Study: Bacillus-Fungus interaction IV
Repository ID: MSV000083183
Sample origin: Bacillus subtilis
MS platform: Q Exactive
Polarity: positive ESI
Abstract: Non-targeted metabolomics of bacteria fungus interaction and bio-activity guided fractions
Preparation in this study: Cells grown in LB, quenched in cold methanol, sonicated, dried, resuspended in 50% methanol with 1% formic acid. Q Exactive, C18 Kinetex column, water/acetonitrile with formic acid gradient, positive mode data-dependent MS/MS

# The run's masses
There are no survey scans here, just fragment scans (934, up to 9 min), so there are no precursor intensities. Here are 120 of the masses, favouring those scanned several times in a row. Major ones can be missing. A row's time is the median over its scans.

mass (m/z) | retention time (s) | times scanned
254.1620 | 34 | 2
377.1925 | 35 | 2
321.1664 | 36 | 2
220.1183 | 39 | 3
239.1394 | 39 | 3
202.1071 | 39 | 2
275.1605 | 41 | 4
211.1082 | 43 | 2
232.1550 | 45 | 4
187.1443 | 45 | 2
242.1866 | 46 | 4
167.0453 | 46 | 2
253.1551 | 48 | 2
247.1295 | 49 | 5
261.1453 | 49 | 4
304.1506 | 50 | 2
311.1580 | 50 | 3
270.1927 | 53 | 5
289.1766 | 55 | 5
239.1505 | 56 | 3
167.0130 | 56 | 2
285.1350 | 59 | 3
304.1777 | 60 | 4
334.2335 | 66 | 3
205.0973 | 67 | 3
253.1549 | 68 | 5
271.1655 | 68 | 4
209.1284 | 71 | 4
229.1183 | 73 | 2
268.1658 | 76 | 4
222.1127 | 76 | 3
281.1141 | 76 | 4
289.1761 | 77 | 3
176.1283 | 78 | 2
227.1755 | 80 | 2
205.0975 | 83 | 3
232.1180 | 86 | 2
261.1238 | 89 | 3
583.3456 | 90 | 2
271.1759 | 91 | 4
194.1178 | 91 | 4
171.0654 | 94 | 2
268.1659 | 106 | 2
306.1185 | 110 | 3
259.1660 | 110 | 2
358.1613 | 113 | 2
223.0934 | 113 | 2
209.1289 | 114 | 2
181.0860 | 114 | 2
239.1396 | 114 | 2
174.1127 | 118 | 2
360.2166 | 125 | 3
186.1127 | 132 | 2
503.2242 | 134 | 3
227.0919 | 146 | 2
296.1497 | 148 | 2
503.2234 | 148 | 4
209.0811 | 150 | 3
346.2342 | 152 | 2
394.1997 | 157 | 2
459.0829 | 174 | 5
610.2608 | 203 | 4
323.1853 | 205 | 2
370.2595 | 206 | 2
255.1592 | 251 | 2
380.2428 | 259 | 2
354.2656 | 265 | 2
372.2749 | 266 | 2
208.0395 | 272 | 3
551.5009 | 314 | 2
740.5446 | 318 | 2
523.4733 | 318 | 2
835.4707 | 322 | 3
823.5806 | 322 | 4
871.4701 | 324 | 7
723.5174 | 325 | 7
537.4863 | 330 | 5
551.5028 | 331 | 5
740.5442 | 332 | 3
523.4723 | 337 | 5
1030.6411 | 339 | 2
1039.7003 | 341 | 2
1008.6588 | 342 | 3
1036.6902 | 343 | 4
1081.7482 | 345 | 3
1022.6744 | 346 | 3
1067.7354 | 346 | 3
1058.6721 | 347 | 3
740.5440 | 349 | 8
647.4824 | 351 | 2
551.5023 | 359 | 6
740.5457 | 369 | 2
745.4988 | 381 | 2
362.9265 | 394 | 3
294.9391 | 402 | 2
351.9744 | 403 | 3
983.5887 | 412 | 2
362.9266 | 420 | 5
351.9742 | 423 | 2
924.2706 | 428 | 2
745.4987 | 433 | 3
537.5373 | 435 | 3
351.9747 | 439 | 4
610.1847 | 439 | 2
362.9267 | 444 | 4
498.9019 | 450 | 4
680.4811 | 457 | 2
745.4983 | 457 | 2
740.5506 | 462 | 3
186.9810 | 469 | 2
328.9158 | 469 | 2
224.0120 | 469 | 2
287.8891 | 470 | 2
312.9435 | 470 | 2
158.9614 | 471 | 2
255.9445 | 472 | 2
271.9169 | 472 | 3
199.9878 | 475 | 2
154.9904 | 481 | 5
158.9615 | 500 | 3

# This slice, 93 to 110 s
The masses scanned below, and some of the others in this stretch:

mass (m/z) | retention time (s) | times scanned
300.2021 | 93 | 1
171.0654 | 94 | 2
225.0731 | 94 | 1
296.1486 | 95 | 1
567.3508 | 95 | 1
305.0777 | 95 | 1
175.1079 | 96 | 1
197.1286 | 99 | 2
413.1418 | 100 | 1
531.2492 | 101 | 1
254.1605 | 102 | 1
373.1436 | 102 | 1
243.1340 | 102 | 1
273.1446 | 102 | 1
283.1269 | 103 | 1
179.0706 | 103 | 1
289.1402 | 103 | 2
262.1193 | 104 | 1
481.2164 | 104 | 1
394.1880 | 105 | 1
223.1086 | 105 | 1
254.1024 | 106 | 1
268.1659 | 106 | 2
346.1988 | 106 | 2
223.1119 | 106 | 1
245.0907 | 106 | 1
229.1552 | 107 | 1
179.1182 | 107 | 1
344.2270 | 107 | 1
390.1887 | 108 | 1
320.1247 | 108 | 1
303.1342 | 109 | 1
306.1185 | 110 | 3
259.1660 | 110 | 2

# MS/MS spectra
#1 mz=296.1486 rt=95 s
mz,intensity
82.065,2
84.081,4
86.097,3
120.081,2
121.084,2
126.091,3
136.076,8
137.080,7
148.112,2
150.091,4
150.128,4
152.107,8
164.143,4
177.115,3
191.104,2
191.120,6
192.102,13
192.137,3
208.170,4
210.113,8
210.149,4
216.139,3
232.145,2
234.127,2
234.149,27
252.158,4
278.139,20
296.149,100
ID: Ion C15H22NO5+, likely [M+H]+ of C15H21NO5; structure open.
Peaks: 296.149 = C15H22NO5+ precursor | 278.139 = C15H20NO4+ | 252.158 = C14H22NO3+ | 234.149 = C14H20NO2+ | 216.139 = C14H18NO+ | 210.149 = C12H20NO2+ | 210.113 = C11H16NO3+ | 208.170 = C13H22NO+ | 192.137 = C12H18NO+ | 192.102 = C11H14NO2+ | 164.143 = C11H18N+ | 152.107 = C9H14NO+ | 150.128 = C10H16N+ | 150.091 = C9H12NO+ | 148.112 = C10H14N+ | 136.076 = C8H10NO+ | 126.091 = C7H12NO+ | 120.081 = C8H10N+ | 86.097 = C5H12N+ | 84.081 = C5H10N+ | 82.065 = C5H8N+

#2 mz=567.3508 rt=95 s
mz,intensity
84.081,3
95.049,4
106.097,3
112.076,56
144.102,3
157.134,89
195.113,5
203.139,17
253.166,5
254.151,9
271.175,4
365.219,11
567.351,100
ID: Best ion formula, uncertain: C27H47N6O7+.
Peaks: 567.351 = C27H47N6O7+ precursor | 365.219 = C18H29N4O4+ | 254.151 = C12H20N3O3+ | 253.166 = C12H21N4O2+ | 203.139 = C9H19N2O3+ | 195.113 = C10H15N2O2+ | 157.134 = C8H17N2O+ | 112.076 = C6H10NO+ | 95.049 = C6H7O+

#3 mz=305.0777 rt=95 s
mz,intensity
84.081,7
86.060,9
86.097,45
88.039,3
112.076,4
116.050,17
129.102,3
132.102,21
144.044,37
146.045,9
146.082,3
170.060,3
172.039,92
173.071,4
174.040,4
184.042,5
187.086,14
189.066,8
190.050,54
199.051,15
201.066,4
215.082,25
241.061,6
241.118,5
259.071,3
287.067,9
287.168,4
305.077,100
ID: Ion C14H13N2O6+, likely [M+H]+ of C14H12N2O6; structure open.
Structure candidates for C14H12N2O6 [M+H]+, most likely first: 2-(2-oxo-1,2-dihydroquinoline-4-carboxamido)succinic acid, O=C(O)CC(NC(=O)c1cc(O)nc2ccccc12)C(=O)O, p=0.17 | something else, p=0.83
Peaks: 305.077 = C14H13N2O6+ precursor | 287.067 = C14H11N2O5+ | 241.061 = C13H9N2O3+ | 215.082 = C12H11N2O2+ | 199.051 = C11H7N2O2+ | 190.050 = C10H8NO3+ | 189.066 = C10H9N2O2+ | 187.086 = C11H11N2O+ | 174.040 = C6H8NO5+ | 173.071 = C10H9N2O+ | 172.039 = C10H6NO2+ | 146.045 = C5H8NO4+ | 144.044 = C9H6NO+ | 116.050 = C8H6N+ | 86.060 = C4H8NO+

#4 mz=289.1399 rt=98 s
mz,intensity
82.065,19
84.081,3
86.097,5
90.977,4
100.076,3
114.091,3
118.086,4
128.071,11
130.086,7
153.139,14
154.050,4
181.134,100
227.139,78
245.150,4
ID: Best ion formula, uncertain: C12H21N2O6+.
Peaks: 227.139 = C11H19N2O3+ | 181.134 = C10H17N2O+ | 153.139 = C9H17N2+ | 130.086 = C6H12NO2+ | 128.071 = C6H10NO2+ | 86.097 = C5H12N+ | 82.065 = C5H8N+

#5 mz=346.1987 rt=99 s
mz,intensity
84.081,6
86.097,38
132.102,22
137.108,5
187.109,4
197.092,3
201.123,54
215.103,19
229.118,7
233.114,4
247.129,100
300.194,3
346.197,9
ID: Best ion formula, uncertain: C15H28N3O6+.
Structure candidates for C15H27N3O6 [M+H]+, most likely first: Leu-Asp-Val, CC(C)CC(N)C(=O)NC(CC(=O)O)C(=O)NC(C(=O)O)C(C)C, p=0.04 | Ile-Asp-Val, CCC(C)C(N)C(=O)NC(CC(=O)O)C(=O)NC(C(=O)O)C(C)C, p=0.04 | Val-Asp-Ile, CCC(C)C(NC(=O)C(CC(=O)O)NC(=O)C(N)C(C)C)C(=O)O, p=0.04 | Val-Asp-Leu, CC(C)CC(NC(=O)C(CC(=O)O)NC(=O)C(N)C(C)C)C(=O)O, p=0.03 | something else, p=0.85
Peaks: 346.197 = C15H28N3O6+ precursor | 247.129 = C10H19N2O5+ | 229.118 = C10H17N2O4+ | 215.103 = C9H15N2O4+ | 201.123 = C9H17N2O3+ | 137.108 = C8H13N2+ | 132.102 = C6H14NO2+ | 86.097 = C5H12N+ | 84.081 = C5H10N+

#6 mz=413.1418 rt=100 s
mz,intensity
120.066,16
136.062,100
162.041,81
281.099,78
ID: [M+H]+ of N6-Threonylcarbamoyladenosine (C15H20N6O8); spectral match. n1cn(C2OC(CO)C(O)C2O)c2ncnc(NC(=O)NC(C(=O)O)C(C)O)c12.
Peaks: 281.099 = C10H13N6O4+ | 162.041 = C6H4N5O+ | 136.062 = C5H6N5+ protonated adenine | 120.066 = C4H10NO3+

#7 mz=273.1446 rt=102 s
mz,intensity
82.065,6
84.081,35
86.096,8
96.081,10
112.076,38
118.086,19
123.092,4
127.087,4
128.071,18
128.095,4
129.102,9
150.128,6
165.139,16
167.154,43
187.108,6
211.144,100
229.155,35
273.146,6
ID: Ion C12H21N2O5+, likely [M+H]+ of C12H20N2O5; structure open.
Peaks: 273.146 = C12H21N2O5+ precursor | 229.155 = C11H21N2O3+ | 211.144 = C11H19N2O2+ | 187.108 = C8H15N2O3+ | 167.154 = C10H19N2+ | 165.139 = C10H17N2+ | 150.128 = C10H16N+ | 129.102 = C6H13N2O+ | 128.071 = C6H10NO2+ | 123.092 = C7H11N2+ | 118.086 = C5H12NO2+ | 112.076 = C6H10NO+ | 96.081 = C6H10N+ | 86.096 = C5H12N+ | 84.081 = C5H10N+ | 82.065 = C5H8N+

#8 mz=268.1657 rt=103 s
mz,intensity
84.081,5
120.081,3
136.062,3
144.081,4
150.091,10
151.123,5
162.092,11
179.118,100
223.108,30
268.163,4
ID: Best ion formula, uncertain: C13H22N3O3+.
Peaks: 268.163 = C13H22N3O3+ precursor | 223.108 = C11H15N2O3+ | 179.118 = C10H15N2O+ | 162.092 = C10H12NO+ | 151.123 = C9H15N2+ | 150.091 = C9H12NO+ | 144.081 = C10H10N+ | 84.081 = C5H10N+

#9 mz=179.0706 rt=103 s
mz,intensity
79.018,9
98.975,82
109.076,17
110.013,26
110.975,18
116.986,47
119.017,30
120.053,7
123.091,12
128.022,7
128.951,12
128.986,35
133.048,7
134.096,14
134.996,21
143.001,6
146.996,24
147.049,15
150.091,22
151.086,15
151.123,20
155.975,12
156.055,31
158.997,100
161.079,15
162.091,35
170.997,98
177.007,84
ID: Best ion formula, uncertain: C10H11O3+. This spectrum alone may not be enough to confirm it. Much of the strong signal is not assigned to this ion.

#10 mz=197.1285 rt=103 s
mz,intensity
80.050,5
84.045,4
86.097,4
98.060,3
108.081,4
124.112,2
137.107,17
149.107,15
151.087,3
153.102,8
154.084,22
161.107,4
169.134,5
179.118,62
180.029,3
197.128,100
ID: Composition C10H17N2O2+; not identified further. May be an in-source fragment.
Peaks: 197.128 = C10H17N2O2+ precursor | 179.118 = C10H15N2O+ | 169.134 = C9H17N2O+ | 161.107 = C10H13N2+ | 153.102 = C8H13N2O+ | 151.087 = C8H11N2O+ | 149.107 = C9H13N2+ | 137.107 = C8H13N2+ | 108.081 = C7H10N+ | 98.060 = C5H8NO+ | 86.097 = C5H12N+ | 84.045 = C4H6NO+ | 80.050 = C5H6N+

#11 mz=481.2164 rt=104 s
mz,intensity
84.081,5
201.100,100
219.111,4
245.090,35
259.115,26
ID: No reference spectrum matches. Ranked ion formulas (unconfirmed): C21H34N2NaO9+ 0.08. Low-mass fragments fit 84.081 C5H10N+.

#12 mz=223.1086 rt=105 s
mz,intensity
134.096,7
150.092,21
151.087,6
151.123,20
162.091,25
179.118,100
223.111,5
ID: Ion C11H15N2O3+, likely [M+H]+ of C11H14N2O3; structure open.
Peaks: 179.118 = C10H15N2O+ | 162.091 = C10H12NO+ | 151.123 = C9H15N2+ | 151.087 = C8H11N2O+ | 150.092 = C9H12NO+ | 134.096 = C9H12N+

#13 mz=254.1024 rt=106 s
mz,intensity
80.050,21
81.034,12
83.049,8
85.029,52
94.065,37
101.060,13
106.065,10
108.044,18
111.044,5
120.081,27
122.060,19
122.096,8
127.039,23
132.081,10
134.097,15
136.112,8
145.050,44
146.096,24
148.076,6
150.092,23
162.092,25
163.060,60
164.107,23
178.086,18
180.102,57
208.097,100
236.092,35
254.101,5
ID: Ion C12H16NO5+, likely [M+H]+ of C12H15NO5; structure open.
Structure candidates for C12H15NO5 [M+H]+, most likely first: O=Cc1ccc(CO)n1CCCCC(=O)C(=O)O (in silico), p=0.07 | 2-(2-formylpyrrol-1-yl)heptanedioic acid, O=Cc1cccn1C(CCCCC(=O)O)C(=O)O, p=0.04 | something else, p=0.89
Peaks: 254.101 = C12H16NO5+ precursor | 236.092 = C12H14NO4+ | 208.097 = C11H14NO3+ | 180.102 = C10H14NO2+ | 178.086 = C10H12NO2+ | 164.107 = C10H14NO+ | 163.060 = C6H11O5+ | 162.092 = C10H12NO+ | 150.092 = C9H12NO+ | 148.076 = C9H10NO+ | 146.096 = C10H12N+ | 145.050 = C6H9O4+ | 136.112 = C9H14N+ | 134.097 = C9H12N+ | 132.081 = C9H10N+ | 127.039 = C6H7O3+ | 122.096 = C8H12N+ | 122.060 = C7H8NO+ | 120.081 = C8H10N+ | 111.044 = C6H7O2+ | 108.044 = C6H6NO+ | 106.065 = C7H8N+ | 101.060 = C5H9O2+ | 94.065 = C6H8N+ | 85.029 = C4H5O2+ | 83.049 = C5H7O+ | 81.034 = C5H5O+ | 80.050 = C5H6N+

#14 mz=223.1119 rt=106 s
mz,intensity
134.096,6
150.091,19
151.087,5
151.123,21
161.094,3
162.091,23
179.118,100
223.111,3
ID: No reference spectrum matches. No confident formula.

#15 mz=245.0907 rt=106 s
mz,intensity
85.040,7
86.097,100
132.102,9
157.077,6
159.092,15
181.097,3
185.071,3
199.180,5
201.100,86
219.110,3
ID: Elutes with scan 12, and the two masses fit one molecule, C11H14N2O3, as [M+H]+ there and [M+Na]+ here. The ion is then C11H14N2NaO3+.
Peaks: 201.100 = C10H14N2NaO+ | 159.092 = C10H11N2+ | 157.077 = C10H9N2+ | 86.097 = C5H12N+ | 85.040 = C3H5N2O+

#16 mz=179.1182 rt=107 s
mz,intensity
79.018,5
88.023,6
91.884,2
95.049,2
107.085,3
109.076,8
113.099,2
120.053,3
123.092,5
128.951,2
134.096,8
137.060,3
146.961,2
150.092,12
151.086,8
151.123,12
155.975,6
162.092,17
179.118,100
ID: Composition C10H15N2O+; not identified further.
Peaks: 179.118 = C10H15N2O+ precursor | 162.092 = C10H12NO+ | 151.123 = C9H15N2+ | 151.086 = C8H11N2O+ | 150.092 = C9H12NO+ | 134.096 = C9H12N+ | 123.092 = C7H11N2+ | 109.076 = C6H9N2+ | 107.085 = C8H11+ | 95.049 = C6H7O+ | 79.018 = C5H3O+

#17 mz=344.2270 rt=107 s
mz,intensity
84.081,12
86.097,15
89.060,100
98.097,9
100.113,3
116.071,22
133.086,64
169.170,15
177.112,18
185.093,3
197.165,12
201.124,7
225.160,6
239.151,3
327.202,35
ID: Composition C14H34NO8+; not identified further.
Peaks: 327.202 = C14H31O8+ | 177.112 = C8H17O4+ | 133.086 = C6H13O3+ | 89.060 = C4H9O2+

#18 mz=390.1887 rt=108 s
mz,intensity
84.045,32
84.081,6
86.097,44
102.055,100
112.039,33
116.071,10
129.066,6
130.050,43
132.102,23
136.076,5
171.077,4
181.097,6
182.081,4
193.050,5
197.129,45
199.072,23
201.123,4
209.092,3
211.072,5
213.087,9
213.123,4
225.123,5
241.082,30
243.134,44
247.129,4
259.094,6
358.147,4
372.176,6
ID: Ion C16H28N3O8+, likely [M+H]+ of C16H27N3O8; structure open.
Peaks: 372.176 = C16H26N3O7+ | 259.094 = C10H15N2O6+ | 243.134 = C11H19N2O4+ | 241.082 = C10H13N2O5+ | 225.123 = C11H17N2O3+ | 213.087 = C9H13N2O4+ | 211.072 = C9H11N2O4+ | 199.072 = C8H11N2O4+ | 197.129 = C10H17N2O2+ | 193.050 = C10H9O4+ | 182.081 = C9H12NO3+ | 181.097 = C9H13N2O2+ | 136.076 = C8H10NO+ | 132.102 = C6H14NO2+ | 130.050 = C5H8NO3+ | 129.066 = C5H9N2O2+ | 116.071 = C5H10NO2+ | 112.039 = C5H6NO2+ | 102.055 = C4H8NO2+ | 86.097 = C5H12N+ | 84.081 = C5H10N+ | 84.045 = C4H6NO+

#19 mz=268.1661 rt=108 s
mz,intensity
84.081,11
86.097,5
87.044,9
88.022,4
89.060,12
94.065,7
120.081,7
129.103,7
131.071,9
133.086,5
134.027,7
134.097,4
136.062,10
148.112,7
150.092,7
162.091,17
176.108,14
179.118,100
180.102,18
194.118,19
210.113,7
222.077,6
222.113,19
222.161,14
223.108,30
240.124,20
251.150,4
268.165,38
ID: Best ion formula, uncertain: C13H22N3O3+.
Peaks: 268.165 = C13H22N3O3+ precursor | 223.108 = C11H15N2O3+ | 222.161 = C12H20N3O+ | 222.113 = C12H16NO3+ | 210.113 = C11H16NO3+ | 194.118 = C11H16NO2+ | 180.102 = C10H14NO2+ | 179.118 = C10H15N2O+ | 176.108 = C11H14NO+ | 162.091 = C10H12NO+ | 150.092 = C9H12NO+ | 148.112 = C10H14N+ | 134.097 = C9H12N+ | 131.071 = C6H11O3+ | 129.103 = C6H13N2O+ | 120.081 = C8H10N+ | 94.065 = C6H8N+ | 87.044 = C4H7O2+ | 86.097 = C5H12N+ | 84.081 = C5H10N+

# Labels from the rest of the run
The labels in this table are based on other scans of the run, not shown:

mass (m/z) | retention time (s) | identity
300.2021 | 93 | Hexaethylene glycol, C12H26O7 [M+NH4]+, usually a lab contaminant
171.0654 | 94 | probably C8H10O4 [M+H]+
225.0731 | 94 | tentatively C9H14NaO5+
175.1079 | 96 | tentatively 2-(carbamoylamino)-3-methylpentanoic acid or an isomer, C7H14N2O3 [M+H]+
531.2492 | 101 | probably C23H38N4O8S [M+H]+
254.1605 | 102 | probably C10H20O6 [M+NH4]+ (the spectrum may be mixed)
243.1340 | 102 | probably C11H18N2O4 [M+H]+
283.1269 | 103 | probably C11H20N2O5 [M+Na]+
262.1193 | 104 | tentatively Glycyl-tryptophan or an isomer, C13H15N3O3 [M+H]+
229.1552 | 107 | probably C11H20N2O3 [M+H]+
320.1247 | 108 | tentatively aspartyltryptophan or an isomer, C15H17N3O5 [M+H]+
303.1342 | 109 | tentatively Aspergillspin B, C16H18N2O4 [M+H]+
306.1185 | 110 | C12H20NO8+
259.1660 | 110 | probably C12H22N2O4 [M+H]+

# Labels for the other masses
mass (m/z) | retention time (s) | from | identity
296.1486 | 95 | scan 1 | probably C15H21NO5 [M+H]+
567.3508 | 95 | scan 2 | tentatively C27H47N6O7+
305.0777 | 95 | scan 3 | probably C14H12N2O6 [M+H]+
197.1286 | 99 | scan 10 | C10H17N2O2+
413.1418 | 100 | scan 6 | putatively N6-Threonylcarbamoyladenosine, C15H20N6O8 [M+H]+
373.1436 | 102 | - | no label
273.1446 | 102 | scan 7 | probably C12H20N2O5 [M+H]+
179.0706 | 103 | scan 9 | tentatively C10H11O3+ (the spectrum may be mixed)
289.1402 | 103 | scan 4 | tentatively C12H21N2O6+
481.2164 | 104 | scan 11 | no label
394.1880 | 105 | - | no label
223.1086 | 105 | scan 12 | probably C11H14N2O3 [M+H]+
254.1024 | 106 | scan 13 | probably C12H15NO5 [M+H]+
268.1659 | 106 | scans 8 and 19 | tentatively C13H22N3O3+
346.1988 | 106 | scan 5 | tentatively C15H28N3O6+
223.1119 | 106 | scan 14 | no label
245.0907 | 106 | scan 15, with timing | probably [M+Na]+ of the molecule that gives 223.1086 (C11H14N2O3)
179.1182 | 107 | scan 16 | C10H15N2O+
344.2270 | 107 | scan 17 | C14H34NO8+
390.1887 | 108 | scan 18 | probably C16H27N3O8 [M+H]+

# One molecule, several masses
- At 105 s, 2 masses probably come from one molecule, C11H14N2O3: 223.1086 [M+H]+ and 245.0907 [M+Na]+.